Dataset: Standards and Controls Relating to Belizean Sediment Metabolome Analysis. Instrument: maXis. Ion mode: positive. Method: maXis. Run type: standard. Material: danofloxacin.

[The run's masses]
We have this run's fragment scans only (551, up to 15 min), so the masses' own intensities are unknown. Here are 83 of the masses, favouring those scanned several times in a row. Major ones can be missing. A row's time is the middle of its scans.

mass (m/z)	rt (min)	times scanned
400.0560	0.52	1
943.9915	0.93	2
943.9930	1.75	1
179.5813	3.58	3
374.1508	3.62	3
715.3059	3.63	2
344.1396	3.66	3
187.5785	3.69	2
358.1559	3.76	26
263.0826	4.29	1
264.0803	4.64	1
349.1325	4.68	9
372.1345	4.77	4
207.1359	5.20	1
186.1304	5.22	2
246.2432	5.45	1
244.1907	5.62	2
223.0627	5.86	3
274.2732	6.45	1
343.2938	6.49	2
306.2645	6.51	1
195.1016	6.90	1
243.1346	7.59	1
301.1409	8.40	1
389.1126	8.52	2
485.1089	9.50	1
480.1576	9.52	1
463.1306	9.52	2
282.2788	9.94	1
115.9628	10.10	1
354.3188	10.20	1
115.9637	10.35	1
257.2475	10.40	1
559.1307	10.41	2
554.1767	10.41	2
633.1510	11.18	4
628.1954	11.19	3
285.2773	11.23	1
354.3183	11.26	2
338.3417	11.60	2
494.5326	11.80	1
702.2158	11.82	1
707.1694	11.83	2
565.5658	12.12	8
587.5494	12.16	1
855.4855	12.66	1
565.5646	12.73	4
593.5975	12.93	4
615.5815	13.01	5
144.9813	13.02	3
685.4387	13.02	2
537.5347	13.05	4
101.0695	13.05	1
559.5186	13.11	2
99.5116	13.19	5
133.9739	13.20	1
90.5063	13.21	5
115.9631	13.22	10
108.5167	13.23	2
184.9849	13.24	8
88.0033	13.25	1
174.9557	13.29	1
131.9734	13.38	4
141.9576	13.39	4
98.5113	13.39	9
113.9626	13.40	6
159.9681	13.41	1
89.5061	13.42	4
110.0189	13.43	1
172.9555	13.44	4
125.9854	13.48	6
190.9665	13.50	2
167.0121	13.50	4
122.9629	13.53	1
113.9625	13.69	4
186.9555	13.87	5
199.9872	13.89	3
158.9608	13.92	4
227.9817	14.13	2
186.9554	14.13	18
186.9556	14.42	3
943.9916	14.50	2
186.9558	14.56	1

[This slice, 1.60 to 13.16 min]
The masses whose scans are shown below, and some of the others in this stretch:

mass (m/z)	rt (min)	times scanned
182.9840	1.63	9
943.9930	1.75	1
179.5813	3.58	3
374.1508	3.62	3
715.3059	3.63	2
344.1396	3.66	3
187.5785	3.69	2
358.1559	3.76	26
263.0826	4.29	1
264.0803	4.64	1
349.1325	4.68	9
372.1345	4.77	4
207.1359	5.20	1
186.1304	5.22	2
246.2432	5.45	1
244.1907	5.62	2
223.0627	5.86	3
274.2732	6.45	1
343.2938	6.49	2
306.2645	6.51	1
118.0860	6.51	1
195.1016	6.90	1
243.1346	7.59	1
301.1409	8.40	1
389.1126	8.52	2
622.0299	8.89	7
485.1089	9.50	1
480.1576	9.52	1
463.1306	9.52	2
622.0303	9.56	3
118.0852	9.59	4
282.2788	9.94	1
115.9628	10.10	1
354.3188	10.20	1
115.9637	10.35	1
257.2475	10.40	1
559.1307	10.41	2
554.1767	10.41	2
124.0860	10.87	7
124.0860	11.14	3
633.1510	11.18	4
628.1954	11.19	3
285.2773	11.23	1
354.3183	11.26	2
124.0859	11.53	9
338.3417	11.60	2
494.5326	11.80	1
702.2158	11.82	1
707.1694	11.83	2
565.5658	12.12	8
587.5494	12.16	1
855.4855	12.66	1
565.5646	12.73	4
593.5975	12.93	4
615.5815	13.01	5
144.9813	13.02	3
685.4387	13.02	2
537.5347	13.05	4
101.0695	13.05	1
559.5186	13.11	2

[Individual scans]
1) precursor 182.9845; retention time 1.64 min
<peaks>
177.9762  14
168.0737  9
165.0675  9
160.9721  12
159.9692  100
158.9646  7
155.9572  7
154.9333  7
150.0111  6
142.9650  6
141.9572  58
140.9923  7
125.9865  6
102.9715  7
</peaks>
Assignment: Reads as inorganic or metal-containing ion.

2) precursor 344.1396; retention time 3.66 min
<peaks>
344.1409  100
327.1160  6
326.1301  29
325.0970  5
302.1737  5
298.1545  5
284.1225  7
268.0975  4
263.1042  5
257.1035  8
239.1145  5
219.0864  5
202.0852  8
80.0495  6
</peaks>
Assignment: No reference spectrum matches. Formula: undetermined.

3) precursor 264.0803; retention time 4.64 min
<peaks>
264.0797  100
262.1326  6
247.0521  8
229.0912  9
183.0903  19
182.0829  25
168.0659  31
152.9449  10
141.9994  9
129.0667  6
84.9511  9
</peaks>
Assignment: Best ion formula, uncertain: C12H14N3O2S+. This scan alone may not settle the call.

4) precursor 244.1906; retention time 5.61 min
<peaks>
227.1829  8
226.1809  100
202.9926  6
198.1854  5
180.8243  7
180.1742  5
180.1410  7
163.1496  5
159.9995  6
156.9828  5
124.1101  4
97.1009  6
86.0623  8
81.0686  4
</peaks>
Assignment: Composition C13H26NO3+; not identified further.

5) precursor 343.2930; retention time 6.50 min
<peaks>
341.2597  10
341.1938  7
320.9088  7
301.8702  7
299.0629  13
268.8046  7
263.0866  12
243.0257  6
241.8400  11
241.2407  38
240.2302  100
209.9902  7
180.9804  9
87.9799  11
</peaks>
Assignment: Composition C19H39N2O3+; not identified further. Class: Carboxylic acids and derivatives. This scan alone may not settle the call.
Annotated peaks: m/z 240.2302 C15H30NO+

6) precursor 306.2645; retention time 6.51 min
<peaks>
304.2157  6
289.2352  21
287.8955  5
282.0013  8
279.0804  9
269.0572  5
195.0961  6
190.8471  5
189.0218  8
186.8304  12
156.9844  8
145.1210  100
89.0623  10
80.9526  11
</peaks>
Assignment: Best ion formula, uncertain: C16H36NO4+. This scan alone may not settle the call.
Annotated peaks: m/z 145.1210 C8H17O2+ | m/z 289.2352 C16H33O4+ loss of NH3

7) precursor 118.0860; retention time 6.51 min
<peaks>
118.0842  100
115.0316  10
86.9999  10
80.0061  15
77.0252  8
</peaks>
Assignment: Composition C5H12NO2+; not identified further.

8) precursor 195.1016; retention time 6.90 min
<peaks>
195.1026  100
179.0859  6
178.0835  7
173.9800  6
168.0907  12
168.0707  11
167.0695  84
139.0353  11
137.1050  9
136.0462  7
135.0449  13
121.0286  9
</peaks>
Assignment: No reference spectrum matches. Formula: undetermined. Precursor loses HCN to 168.0907, C2H4 to 167.0695.

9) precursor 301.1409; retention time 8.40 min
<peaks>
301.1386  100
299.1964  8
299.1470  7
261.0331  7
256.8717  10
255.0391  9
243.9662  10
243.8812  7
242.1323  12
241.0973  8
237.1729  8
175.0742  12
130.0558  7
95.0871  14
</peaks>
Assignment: Composition C16H22NaO4+; not identified further. This ion alone may not settle the call.

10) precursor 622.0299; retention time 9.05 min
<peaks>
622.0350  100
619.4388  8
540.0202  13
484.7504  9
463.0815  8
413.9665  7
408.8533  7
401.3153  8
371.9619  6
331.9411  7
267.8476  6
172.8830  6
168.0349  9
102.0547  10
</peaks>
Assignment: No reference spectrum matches. Formula: undetermined.

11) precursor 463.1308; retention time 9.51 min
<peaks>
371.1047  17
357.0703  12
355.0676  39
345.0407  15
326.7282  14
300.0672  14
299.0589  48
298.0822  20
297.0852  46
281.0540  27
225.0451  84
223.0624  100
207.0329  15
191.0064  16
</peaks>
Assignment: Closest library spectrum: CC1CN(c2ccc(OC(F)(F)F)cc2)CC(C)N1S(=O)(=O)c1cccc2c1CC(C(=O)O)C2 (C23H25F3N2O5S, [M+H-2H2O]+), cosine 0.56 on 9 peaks; too weak to name it. Formula: undetermined.

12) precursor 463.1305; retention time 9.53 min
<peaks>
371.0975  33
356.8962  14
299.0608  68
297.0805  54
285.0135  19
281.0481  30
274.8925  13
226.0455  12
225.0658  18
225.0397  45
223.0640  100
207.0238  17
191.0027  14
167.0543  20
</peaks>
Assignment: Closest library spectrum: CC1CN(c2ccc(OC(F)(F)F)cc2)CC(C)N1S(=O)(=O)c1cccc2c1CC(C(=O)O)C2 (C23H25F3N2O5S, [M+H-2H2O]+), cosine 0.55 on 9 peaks; too weak to name it. Formula: undetermined.

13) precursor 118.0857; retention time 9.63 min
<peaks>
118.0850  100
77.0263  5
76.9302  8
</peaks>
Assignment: Best ion formula, uncertain: C5H12NO2+. This scan alone may not settle the call.

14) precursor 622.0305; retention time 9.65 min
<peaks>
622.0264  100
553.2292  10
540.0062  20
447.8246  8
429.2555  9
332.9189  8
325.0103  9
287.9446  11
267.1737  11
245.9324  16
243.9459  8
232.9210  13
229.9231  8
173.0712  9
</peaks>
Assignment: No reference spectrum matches. Formula: undetermined.

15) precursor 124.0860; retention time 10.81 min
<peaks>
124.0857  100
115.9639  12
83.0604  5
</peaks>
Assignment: Best ion formula, uncertain: C6H10N3+. This scan alone may not settle the call.

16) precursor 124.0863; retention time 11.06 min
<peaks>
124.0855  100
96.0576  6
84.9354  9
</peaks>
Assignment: Best ion formula, uncertain: C6H10N3+. This scan alone may not settle the call.

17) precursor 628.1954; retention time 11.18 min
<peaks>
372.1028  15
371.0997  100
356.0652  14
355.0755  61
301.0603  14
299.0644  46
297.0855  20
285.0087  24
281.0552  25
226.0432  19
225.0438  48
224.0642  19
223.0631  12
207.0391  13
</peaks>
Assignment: Reads as siloxane background ion. This scan alone may not settle the call.

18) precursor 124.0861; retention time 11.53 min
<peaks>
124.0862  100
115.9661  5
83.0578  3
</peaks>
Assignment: Composition C6H10N3+; not identified further. This scan alone may not settle the call.

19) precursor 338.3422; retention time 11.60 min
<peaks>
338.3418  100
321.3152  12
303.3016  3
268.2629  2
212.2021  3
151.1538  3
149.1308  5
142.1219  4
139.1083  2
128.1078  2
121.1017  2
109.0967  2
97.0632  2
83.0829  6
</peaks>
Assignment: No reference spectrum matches. Formula: undetermined. Precursor loses NH3 to 321.3152.

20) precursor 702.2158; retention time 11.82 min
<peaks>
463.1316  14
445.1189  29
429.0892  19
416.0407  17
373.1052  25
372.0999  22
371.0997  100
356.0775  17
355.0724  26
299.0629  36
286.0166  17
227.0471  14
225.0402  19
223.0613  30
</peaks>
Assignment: Reads as siloxane background ion. This scan alone may not settle the call.

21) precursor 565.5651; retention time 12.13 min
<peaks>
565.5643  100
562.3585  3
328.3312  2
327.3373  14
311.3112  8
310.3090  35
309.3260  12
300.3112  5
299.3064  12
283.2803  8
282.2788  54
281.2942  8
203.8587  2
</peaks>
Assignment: Composition C36H73N2O2+; not identified further. This scan alone may not settle the call.

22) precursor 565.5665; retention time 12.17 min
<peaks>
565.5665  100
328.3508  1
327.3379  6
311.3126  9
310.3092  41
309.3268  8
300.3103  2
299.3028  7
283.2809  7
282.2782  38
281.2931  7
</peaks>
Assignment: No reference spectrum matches. Ranked ion formulas (unconfirmed): C36H73N2O2+, score 0.49.

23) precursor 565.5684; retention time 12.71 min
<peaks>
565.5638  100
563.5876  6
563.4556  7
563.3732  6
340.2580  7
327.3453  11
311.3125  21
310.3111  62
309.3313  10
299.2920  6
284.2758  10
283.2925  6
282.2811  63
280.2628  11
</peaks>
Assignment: Best ion formula, uncertain: C36H73N2O2+. This scan alone may not settle the call.

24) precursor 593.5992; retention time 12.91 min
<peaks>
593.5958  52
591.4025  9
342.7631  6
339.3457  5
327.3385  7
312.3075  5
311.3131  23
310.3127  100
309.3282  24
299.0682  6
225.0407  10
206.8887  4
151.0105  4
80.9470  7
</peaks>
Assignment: Best ion formula, uncertain: C38H77N2O2+. This scan alone may not settle the call.

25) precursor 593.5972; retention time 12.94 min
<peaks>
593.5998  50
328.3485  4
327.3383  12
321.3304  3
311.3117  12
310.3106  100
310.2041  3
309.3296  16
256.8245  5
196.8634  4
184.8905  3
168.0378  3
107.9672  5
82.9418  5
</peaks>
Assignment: Best ion formula, uncertain: C38H77N2O2+. This scan alone may not settle the call.

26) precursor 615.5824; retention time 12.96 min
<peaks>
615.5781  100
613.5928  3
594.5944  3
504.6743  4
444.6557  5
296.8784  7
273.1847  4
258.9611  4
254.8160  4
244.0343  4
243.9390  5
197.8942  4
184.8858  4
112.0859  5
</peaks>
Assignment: Reads as inorganic or metal-containing ion.

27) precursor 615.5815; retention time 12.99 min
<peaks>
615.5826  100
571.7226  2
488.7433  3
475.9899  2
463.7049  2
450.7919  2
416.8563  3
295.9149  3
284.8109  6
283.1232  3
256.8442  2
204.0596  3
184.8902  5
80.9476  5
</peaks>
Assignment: Reads as inorganic or metal-containing ion.

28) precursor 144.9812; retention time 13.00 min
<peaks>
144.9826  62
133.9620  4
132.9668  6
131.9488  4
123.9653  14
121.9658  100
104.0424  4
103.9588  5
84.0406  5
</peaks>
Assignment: Reads as inorganic or metal-containing ion.

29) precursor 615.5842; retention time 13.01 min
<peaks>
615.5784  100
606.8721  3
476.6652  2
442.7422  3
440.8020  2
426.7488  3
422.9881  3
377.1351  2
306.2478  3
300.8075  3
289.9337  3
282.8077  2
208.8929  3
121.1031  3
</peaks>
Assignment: Reads as inorganic or metal-containing ion.

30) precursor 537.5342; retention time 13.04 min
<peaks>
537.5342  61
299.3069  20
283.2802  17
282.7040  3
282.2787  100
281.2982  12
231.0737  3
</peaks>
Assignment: Composition C34H69N2O2+; not identified further. This scan alone may not settle the call.

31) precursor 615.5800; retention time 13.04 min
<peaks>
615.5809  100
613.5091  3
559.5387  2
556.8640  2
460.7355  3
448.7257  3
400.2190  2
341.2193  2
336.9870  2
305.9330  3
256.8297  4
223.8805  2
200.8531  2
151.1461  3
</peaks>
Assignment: Reads as inorganic or metal-containing ion.

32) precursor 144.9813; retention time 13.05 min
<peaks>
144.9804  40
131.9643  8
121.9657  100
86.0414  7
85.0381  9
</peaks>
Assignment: C2H7ClO3P+; most likely C2H6ClO3P as [M+H]+. No structure assigned. Much of the strong signal is not assigned to this ion.

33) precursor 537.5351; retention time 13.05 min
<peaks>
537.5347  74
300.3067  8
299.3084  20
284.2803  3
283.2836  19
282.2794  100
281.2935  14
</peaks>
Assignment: Composition C34H69N2O2+; not identified further. This scan alone may not settle the call.

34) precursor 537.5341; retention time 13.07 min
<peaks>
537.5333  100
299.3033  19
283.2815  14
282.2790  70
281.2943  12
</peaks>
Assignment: Composition C34H69N2O2+; not identified further. This scan alone may not settle the call.

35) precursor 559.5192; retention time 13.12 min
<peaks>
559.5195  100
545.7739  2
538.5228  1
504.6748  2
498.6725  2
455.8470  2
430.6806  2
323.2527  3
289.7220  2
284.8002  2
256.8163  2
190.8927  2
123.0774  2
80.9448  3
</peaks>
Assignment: Reads as inorganic or metal-containing ion.

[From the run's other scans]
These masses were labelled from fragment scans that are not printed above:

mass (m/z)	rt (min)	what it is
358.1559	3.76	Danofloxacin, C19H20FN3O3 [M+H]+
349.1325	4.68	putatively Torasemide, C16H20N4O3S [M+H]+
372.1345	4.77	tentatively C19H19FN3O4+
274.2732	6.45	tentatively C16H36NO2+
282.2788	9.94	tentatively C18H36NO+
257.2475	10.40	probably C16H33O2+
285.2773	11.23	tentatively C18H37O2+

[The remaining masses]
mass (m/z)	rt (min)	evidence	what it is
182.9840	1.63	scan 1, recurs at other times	probably an inorganic or metal-containing ion (perhaps background, or a peak's tail)
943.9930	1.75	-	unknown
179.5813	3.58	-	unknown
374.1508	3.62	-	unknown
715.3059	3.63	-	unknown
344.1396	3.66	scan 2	unknown
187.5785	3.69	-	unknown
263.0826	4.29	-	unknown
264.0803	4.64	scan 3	tentatively C12H14N3O2S+
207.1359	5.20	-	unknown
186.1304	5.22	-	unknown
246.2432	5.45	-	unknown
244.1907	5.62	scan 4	probably C13H26NO3+
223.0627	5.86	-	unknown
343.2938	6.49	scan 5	probably C19H39N2O3+
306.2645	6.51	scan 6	tentatively C16H36NO4+
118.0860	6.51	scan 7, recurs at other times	probably C5H12NO2+ (perhaps background, or a peak's tail)
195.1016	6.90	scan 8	unknown
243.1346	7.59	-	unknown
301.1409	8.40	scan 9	probably C16H22NaO4+
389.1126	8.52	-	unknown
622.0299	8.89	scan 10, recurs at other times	unknown (perhaps background, or a peak's tail)
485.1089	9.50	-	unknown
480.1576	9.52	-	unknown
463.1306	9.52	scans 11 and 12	unknown
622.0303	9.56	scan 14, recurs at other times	unknown (perhaps background, or a peak's tail)
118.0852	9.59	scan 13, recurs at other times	tentatively C5H12NO2+ (perhaps background, or a peak's tail)
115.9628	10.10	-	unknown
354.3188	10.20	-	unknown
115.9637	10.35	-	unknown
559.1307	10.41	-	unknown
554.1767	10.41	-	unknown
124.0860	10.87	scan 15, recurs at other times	tentatively C6H10N3+ (perhaps background, or a peak's tail)
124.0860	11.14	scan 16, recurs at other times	tentatively C6H10N3+ (perhaps background, or a peak's tail)
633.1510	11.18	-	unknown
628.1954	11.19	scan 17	probably a siloxane background ion
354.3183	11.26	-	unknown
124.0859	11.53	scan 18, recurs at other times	probably C6H10N3+ (perhaps background, or a peak's tail)
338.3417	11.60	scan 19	unknown
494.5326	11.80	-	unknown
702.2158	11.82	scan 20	probably a siloxane background ion
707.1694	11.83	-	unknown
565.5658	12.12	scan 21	probably C36H73N2O2+
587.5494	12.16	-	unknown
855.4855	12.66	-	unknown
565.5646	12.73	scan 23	tentatively C36H73N2O2+
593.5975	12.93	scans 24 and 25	tentatively C38H77N2O2+
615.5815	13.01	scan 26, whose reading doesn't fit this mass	unknown
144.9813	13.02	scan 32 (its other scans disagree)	probably C2H6ClO3P [M+H]+ (the spectrum may be mixed)
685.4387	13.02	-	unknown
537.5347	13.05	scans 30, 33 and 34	probably C34H69N2O2+
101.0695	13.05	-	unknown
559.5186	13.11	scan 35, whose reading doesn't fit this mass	unknown